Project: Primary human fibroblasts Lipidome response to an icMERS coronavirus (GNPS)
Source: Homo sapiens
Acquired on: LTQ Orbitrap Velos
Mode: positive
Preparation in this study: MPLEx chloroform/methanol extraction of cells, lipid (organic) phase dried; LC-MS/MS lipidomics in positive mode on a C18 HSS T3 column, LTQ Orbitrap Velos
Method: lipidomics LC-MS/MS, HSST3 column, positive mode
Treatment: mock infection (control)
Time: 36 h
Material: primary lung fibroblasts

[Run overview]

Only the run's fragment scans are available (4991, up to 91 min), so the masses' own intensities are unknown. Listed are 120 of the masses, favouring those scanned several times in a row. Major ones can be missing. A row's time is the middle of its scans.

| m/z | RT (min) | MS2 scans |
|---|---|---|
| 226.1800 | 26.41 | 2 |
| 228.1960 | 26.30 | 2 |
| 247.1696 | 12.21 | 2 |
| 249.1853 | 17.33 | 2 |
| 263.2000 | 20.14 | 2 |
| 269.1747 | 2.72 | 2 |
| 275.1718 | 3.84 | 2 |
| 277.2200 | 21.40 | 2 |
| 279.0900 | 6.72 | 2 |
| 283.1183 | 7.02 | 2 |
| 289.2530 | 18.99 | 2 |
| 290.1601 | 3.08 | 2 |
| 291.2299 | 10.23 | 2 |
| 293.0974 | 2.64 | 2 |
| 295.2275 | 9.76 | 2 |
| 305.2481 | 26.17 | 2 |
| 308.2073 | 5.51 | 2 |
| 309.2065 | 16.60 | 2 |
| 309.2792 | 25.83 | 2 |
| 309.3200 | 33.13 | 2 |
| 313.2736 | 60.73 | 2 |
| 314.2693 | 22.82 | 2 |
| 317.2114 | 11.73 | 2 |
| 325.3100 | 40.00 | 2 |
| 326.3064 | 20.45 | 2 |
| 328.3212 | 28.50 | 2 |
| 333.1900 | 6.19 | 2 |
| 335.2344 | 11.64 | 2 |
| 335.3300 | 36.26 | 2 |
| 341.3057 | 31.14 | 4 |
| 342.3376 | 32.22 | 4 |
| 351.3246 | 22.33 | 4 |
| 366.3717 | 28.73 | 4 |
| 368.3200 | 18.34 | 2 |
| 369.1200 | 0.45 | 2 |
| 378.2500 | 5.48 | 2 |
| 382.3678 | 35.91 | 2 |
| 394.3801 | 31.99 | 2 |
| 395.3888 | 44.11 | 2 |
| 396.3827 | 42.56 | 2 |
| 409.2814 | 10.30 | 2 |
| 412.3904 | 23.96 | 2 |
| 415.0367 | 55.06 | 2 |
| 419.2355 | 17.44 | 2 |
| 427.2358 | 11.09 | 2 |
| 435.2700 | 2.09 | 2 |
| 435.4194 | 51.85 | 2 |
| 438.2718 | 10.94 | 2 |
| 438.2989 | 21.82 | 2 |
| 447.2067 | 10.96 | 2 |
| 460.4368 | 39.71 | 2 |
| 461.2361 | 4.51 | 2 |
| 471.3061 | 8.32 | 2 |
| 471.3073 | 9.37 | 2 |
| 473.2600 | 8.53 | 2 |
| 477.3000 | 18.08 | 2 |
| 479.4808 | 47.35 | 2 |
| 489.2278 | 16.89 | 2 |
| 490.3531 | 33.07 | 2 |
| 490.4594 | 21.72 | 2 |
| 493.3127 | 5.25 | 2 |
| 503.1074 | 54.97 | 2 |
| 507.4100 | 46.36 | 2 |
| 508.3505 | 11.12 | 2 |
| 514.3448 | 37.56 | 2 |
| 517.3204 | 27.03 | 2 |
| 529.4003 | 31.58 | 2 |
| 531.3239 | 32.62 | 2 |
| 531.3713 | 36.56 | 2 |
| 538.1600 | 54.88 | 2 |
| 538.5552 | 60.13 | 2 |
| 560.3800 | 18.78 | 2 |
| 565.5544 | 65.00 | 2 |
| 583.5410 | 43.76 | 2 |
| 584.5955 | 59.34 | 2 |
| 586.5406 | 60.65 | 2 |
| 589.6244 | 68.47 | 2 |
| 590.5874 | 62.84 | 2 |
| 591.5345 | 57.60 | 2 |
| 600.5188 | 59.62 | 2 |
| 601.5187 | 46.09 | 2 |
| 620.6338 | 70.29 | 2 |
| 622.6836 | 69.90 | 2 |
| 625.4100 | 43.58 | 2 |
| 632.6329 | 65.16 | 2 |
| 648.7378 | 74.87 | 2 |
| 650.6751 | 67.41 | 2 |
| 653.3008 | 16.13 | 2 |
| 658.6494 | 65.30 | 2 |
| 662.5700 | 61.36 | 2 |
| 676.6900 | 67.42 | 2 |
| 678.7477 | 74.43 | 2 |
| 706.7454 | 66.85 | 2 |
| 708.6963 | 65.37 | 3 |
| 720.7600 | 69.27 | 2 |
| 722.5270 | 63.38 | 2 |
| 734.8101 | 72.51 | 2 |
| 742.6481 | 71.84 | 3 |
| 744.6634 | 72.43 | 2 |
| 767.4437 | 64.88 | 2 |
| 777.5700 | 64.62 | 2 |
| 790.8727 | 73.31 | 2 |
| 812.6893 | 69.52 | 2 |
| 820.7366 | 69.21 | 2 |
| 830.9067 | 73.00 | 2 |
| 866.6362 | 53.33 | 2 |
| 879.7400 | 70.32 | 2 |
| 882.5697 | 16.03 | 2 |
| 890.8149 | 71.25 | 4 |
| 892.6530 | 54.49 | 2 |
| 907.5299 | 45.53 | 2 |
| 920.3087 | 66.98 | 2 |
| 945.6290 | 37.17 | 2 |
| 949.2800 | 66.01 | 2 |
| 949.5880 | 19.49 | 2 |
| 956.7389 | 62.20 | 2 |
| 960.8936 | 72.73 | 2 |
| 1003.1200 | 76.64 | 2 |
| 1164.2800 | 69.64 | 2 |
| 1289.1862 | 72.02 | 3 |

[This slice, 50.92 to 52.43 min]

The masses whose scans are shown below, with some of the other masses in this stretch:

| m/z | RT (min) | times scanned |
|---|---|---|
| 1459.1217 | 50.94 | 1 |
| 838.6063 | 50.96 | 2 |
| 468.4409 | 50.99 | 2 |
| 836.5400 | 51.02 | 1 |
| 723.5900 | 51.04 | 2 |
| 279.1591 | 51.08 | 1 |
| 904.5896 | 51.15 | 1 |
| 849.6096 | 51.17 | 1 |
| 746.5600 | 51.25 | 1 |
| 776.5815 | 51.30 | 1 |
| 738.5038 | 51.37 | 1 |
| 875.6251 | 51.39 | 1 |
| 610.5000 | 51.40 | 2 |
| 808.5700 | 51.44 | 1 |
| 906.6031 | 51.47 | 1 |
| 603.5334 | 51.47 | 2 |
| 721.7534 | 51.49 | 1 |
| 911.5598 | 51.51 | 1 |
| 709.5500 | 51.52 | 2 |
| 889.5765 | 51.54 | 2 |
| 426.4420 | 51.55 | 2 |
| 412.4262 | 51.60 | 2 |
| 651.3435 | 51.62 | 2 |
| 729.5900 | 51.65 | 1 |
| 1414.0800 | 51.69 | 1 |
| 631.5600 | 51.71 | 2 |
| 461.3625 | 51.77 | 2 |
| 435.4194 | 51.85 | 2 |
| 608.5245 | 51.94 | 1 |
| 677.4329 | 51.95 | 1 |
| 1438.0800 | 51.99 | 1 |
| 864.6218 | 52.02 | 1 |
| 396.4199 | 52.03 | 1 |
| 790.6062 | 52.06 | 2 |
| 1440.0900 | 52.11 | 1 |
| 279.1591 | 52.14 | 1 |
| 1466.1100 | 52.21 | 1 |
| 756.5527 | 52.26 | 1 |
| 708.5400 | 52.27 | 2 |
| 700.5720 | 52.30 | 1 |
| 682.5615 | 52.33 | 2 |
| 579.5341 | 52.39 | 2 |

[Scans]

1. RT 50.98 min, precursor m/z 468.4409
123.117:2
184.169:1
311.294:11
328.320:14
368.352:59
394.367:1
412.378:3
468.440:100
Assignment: Tentatively CCCCCCCCCCCCCCCCCC(=O)OCCN1C(C)(C)CC(O)CC1(C)C or a related isomer (C29H57NO3, [M+H]+). Confidence 0.60. Likely class: Fatty Acyls.
Annotated peaks: m/z 468.440 C29H58NO3+ (precursor) | m/z 412.378 C25H50NO3+ (loss of C4H8) | m/z 368.352 C23H46NO2+ (loss of C6H12O) | m/z 328.320 C20H42NO2+ (loss of C9H16O) | m/z 311.294 C20H39O2+ (loss of C9H19NO)

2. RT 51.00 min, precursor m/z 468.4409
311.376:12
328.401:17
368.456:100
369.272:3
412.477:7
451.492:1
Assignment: Ion formula C29H58NO3+; adduct and structure open. A better scan would help confirm this. Much of the strong signal is not assigned to this ion.

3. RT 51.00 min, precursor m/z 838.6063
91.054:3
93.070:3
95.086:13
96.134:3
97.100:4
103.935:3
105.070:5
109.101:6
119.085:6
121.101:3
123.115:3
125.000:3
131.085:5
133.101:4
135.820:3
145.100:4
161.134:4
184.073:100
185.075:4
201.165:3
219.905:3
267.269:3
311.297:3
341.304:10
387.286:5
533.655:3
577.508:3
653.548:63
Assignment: Small ions: 131.085 C10H11+, 109.101 C8H13+, 105.070 C8H9+, 95.086 C7H11+. No confident formula. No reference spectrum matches.

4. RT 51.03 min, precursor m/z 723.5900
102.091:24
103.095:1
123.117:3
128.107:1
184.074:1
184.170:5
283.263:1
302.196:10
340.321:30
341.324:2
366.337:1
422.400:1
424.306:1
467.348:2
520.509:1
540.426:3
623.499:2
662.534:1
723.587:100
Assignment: Likely formula C42H78N2O7 ([M+H]+, ion C42H79N2O7+). Confidence 0.75.
Annotated peaks: m/z 723.587 C42H79N2O7+ (precursor) | m/z 540.426 C31H58NO6+ (loss of C11H21NO) | m/z 467.348 C26H47N2O5+ | m/z 422.400 C27H52NO2+ | m/z 366.337 C23H44NO2+ | m/z 340.321 C21H42NO2+ | m/z 302.196 C15H28NO5+ | m/z 184.170 C11H22NO+ | m/z 128.107 C7H14NO+ | m/z 123.117 C9H15+ | m/z 102.091 C5H12NO+
Possible structures for C42H78N2O7 [M+H]+ (probability): CCCCCCCCCCCCCCCC(=O)OCCN1C(C)(C)CC(OC(=O)CCC(=O)OC2CC(C)(C)N(CCO)C(C)(C)C2)CC1(C)C (in silico), p=0.19 | not listed, p=0.81

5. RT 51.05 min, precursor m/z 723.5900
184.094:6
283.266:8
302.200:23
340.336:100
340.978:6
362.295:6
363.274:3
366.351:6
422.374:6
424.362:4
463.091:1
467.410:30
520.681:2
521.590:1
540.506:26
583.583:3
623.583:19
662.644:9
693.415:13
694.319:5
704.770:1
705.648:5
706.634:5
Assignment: Likely formula C42H78N2O7 ([M+H]+, ion C42H79N2O7+). A better scan would help confirm this. Confidence 0.71.
Annotated peaks: m/z 467.410 C29H55O4+ | m/z 302.200 C18H26N2O2+•
Possible structures for C42H78N2O7 [M+H]+ (probability): CCCCCCCCCCCCCCCC(=O)OCCN1C(C)(C)CC(OC(=O)CCC(=O)OC2CC(C)(C)N(CCO)C(C)(C)C2)CC1(C)C (in silico), p=0.12 | not listed, p=0.88

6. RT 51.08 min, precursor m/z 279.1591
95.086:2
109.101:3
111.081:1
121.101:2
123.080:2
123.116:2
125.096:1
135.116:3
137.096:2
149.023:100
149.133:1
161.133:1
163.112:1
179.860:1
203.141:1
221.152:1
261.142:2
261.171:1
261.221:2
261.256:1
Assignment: Formula C16H22O4, ion [M+H]+. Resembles Dibutyl phthalate (CCCCOC(=O)c1ccccc1C(=O)OCCCC) but not peak for peak; possibly an isomer. Class: Benzene and substituted derivatives.
Annotated peaks: m/z 161.133 C12H17+ (loss of C4H6O4) | m/z 149.023 C8H5O3+ (loss of C8H18O) | m/z 137.096 C9H13O+ (loss of C7H10O3) | m/z 135.116 C10H15+ (loss of C6H8O4) | m/z 125.096 C8H13O+ (loss of C8H10O3) | m/z 123.116 C9H15+ (loss of C7H8O4) | m/z 123.080 C8H11O+ (loss of C8H12O3) | m/z 121.101 C9H13+ (loss of C7H10O4) | m/z 109.101 C8H13+ (loss of C8H10O4) | m/z 95.086 C7H11+ (loss of C9H12O4)

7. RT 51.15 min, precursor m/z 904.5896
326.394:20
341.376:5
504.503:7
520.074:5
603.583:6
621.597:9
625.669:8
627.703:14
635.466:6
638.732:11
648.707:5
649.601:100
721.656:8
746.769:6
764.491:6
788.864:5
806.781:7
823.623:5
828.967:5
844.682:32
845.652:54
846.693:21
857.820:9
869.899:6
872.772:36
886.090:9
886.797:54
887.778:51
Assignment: Tentatively the lipid PI 38:4 (C47H83O13P, [M+NH4]+). Much of the strong signal is not assigned to this ion.

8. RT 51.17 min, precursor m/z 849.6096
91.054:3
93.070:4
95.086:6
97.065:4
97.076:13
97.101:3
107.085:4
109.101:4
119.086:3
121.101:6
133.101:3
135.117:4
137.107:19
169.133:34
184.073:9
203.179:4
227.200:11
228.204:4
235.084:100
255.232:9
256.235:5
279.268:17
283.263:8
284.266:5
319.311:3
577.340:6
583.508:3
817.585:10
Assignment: Precursor loses CH4O to 817.585. Small ions: 137.107 C8H13N2+, 121.101 C9H13+, 97.076 C5H9N2+, 95.086 C7H11+. No confident formula. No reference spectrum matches.

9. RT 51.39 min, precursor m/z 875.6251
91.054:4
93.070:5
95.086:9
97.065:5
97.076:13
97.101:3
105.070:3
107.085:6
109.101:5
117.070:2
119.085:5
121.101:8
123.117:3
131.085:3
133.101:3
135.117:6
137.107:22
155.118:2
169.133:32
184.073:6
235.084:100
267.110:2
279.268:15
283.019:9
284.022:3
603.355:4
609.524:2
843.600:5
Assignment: Small ions: 137.107 C8H13N2+, 135.117 C10H15+, 121.101 C9H13+, 109.101 C8H13+, 107.085 C8H11+, 97.076 C5H9N2+, 95.086 C7H11+, 93.070 C7H9+. No confident formula. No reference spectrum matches.

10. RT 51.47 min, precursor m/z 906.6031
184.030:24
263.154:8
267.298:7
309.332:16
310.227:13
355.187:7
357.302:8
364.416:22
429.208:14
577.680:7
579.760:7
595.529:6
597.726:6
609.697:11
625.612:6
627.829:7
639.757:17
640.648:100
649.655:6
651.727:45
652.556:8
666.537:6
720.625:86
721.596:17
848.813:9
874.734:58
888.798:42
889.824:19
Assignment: Best ion formula, uncertain: C47H89NO13P+. Another ion of the same compound would help confirm this.

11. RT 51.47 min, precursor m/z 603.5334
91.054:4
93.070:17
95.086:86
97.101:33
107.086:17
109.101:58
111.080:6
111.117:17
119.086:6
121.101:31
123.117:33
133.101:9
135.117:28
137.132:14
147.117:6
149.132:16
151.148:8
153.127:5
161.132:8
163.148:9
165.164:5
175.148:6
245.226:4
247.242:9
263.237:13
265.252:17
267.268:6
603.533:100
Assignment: Likely formula C39H72O5 ([M+H-H2O]+, ion C39H71O4+). Confidence 0.92. Likely class: Glycerolipids.
Annotated peaks: m/z 603.533 C39H71O4+ (precursor) | m/z 267.268 C18H35O+ | m/z 265.252 C18H33O+ | m/z 263.237 C18H31O+ | m/z 247.242 C18H31+ | m/z 245.226 C18H29+ | m/z 175.148 C13H19+ | m/z 165.164 C12H21+ | m/z 163.148 C12H19+ | m/z 161.132 C12H17+ | m/z 153.127 C10H17O+ | m/z 151.148 C11H19+ | m/z 149.132 C11H17+ | m/z 147.117 C11H15+ | m/z 137.132 C10H17+ | m/z 135.117 C10H15+ | m/z 133.101 C10H13+ | m/z 123.117 C9H15+ | m/z 121.101 C9H13+ | m/z 119.086 C9H11+ | m/z 111.117 C8H15+ | m/z 111.080 C7H11O+ | m/z 109.101 C8H13+ | m/z 107.086 C8H11+ | m/z 97.101 C7H13+ | m/z 95.086 C7H11+ | m/z 93.070 C7H9+ | m/z 91.054 C7H7+

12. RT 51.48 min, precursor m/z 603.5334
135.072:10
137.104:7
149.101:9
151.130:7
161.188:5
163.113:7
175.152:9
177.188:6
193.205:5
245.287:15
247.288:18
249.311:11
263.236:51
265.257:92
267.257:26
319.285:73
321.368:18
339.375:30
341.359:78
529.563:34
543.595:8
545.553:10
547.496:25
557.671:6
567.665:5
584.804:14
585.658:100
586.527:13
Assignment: Best ion formula, uncertain: C39H71O4+.

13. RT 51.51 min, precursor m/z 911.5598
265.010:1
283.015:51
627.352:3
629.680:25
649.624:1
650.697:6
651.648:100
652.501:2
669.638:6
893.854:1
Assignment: Tentatively the lipid PI 38:3 (C47H85O13P, [M+Na]+). Confidence 0.52.

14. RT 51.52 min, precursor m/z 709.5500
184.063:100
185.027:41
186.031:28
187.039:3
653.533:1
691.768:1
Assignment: Tentatively the lipid PE 32:0 (C37H74NO8P, [M+NH4]+). Confidence 0.53.
Annotated peaks: m/z 186.031 C7H9NO3P+

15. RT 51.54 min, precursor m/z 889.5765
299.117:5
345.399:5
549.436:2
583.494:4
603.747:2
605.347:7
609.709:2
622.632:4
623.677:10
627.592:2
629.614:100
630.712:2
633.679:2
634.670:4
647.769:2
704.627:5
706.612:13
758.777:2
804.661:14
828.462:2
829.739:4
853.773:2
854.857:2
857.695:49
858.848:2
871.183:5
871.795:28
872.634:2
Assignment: Appears at about the same time as scan 13, and the two masses fit one molecule, C47H85O13P, as [M+Na]+ there and [M+H]+ here. Probably PI 38:3, C47H85O13P, as [M+H]+. A better scan would help confirm this. Confidence 0.83.
Annotated peaks: m/z 706.612 C44H82O6+• | m/z 605.347 C30H54O10P+ | m/z 583.494 C35H67O6+

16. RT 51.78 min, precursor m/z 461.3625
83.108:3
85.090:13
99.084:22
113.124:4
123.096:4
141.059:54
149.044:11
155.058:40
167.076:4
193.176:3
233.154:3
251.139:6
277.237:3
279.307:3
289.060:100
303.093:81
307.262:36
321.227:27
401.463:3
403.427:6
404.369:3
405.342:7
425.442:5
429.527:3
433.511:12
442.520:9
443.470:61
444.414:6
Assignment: Ion formula C29H49O4+; adduct and structure open. A better scan would help confirm this. Much of the strong signal is not assigned to this ion.

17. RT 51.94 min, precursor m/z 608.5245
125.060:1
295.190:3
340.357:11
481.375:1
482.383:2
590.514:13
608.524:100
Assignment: Best ion formula, uncertain: C37H70NO5+. Confidence 0.89.
Annotated peaks: m/z 608.524 C37H70NO5+ (precursor) | m/z 590.514 C37H68NO4+ (loss of H2O) | m/z 482.383 C28H52NO5+ (loss of C9H18) | m/z 481.375 C28H51NO5+• | m/z 340.357 C22H46NO+ | m/z 295.190 C17H27O4+ | m/z 125.060 C7H9O2+

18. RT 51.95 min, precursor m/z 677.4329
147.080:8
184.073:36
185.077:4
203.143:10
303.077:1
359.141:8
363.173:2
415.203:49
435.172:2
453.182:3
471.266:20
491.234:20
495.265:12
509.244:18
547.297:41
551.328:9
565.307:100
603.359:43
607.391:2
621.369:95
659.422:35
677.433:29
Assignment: Precursor loses H2O to 659.422, C4H8 to 621.369. Formula candidates: C42H62O5P+, score 0.31. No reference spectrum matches.

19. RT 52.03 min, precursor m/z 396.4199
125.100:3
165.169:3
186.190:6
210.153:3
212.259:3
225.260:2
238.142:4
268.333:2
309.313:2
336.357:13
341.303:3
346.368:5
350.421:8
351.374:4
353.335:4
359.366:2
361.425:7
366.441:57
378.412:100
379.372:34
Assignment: Best ion formula, uncertain: C26H54NO+. Much of the strong signal is not assigned to this ion.

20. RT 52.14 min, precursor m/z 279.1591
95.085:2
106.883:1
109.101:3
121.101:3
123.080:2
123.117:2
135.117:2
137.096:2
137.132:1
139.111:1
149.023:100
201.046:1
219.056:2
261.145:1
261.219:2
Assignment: Level 2: Dibutyl phthalate | C16H22O4 | [M+H]+ | O=C(OCCCC)c1ccccc1C(=O)OCCCC Isomers are not excluded. Class: Benzenoids > Benzene and substituted derivatives.
Annotated peaks: m/z 149.023 C8H5O3+ (loss of C8H18O) | m/z 139.111 C9H15O+ (loss of C7H8O3) | m/z 137.132 C10H17+ (loss of C6H6O4) | m/z 137.096 C9H13O+ (loss of C7H10O3) | m/z 135.117 C10H15+ (loss of C6H8O4) | m/z 123.117 C9H15+ (loss of C7H8O4) | m/z 123.080 C8H11O+ (loss of C8H12O3) | m/z 121.101 C9H13+ (loss of C7H10O4) | m/z 109.101 C8H13+ (loss of C8H10O4) | m/z 95.085 C7H11+ (loss of C9H12O4)

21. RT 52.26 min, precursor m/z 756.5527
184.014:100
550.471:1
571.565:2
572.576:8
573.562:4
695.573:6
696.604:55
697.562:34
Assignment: Best ion formula, uncertain: C42H79NO8P+. A better scan would help confirm this. Confidence 0.69.
Annotated peaks: m/z 573.562 C39H73O2+ (loss of C3H6NO6P) | m/z 572.576 C39H74NO+ (loss of C3H5O7P)

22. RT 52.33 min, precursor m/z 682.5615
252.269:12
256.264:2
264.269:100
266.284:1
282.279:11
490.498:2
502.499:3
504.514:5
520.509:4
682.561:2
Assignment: Tentatively the lipid HexCer 34:1;O2 (C40H77NO8, [M+H-H2O]+). Confidence 0.50.
Annotated peaks: m/z 682.561 C40H76NO7+ (precursor) | m/z 520.509 C34H66NO2+ (loss of C6H10O5) | m/z 504.514 C34H66NO+ (loss of C6H10O6) | m/z 282.279 C18H36NO+ | m/z 264.269 C18H34N+ | m/z 252.269 C17H34N+

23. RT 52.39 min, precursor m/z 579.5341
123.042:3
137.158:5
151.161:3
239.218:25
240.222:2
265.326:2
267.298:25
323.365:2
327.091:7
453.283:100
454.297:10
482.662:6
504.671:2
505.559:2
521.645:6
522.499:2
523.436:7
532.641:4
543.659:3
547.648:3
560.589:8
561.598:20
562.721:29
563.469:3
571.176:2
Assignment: Ion formula C37H71O4+; adduct and structure open. A better scan would help confirm this.

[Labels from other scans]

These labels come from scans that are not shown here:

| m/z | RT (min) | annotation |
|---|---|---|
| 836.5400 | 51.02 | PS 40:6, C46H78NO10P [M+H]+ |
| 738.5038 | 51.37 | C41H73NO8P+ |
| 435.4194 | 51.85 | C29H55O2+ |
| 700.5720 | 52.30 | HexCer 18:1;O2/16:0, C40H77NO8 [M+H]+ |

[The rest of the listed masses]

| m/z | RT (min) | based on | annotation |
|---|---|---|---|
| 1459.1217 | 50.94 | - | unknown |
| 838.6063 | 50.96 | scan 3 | unknown |
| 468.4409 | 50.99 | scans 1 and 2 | tentatively CCCCCCCCCCCCCCCCCC(=O)OCCN1C(C)(C)CC(O)CC1(C)C or an isomer, C29H57NO3 [M+H]+, usually a lab contaminant |
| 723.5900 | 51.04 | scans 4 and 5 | probably C42H78N2O7 [M+H]+ |
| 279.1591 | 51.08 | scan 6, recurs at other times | tentatively Dibutyl phthalate or an isomer, C16H22O4 [M+H]+, usually a lab contaminant (perhaps background, or a peak's tail) |
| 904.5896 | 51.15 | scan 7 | tentatively PI 38:4, C47H83O13P [M+NH4]+ (the spectrum may be mixed) |
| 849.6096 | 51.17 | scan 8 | unknown |
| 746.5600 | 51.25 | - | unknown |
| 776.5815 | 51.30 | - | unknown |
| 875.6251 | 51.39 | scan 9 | unknown |
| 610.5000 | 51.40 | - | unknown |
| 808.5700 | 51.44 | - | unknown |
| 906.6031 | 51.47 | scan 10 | tentatively C47H89NO13P+ |
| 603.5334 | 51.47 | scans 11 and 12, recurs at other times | probably C39H72O5 [M+H-H2O]+ (perhaps background, or a peak's tail) |
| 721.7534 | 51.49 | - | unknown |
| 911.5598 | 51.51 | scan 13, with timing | probably [M+Na]+ of the molecule that gives 889.5765 (likely PI 38:3) |
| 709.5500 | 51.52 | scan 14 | tentatively PE 32:0, C37H74NO8P [M+NH4]+ |
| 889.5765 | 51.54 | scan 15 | likely PI 38:3, C47H85O13P [M+H]+ |
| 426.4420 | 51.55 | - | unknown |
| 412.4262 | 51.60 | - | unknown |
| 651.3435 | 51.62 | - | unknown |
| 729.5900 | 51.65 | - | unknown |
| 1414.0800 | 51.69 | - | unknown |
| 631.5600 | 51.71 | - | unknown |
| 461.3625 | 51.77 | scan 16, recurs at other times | probably C29H49O4+ (the spectrum may be mixed) (perhaps background, or a peak's tail) |
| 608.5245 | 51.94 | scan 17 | tentatively C37H70NO5+ |
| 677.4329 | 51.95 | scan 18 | unknown |
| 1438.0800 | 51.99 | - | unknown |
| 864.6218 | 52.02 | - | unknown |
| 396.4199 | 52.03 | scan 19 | tentatively C26H54NO+ (the spectrum may be mixed) |
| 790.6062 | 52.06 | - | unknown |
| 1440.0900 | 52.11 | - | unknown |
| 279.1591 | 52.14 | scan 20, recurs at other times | putatively Dibutyl phthalate or an isomer, C16H22O4 [M+H]+, usually a lab contaminant (perhaps background, or a peak's tail) |
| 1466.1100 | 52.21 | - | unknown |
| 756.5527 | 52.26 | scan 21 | tentatively C42H79NO8P+ |
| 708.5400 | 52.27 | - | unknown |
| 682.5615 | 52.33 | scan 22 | tentatively HexCer 34:1;O2, C40H77NO8 [M+H-H2O]+ |
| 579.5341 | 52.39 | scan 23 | probably C37H71O4+ |

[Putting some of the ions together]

- At 51.54 min, 2 masses probably come from one molecule, likely PI 38:3 (C47H85O13P): 889.5765 [M+H]+ and 911.5598 [M+Na]+.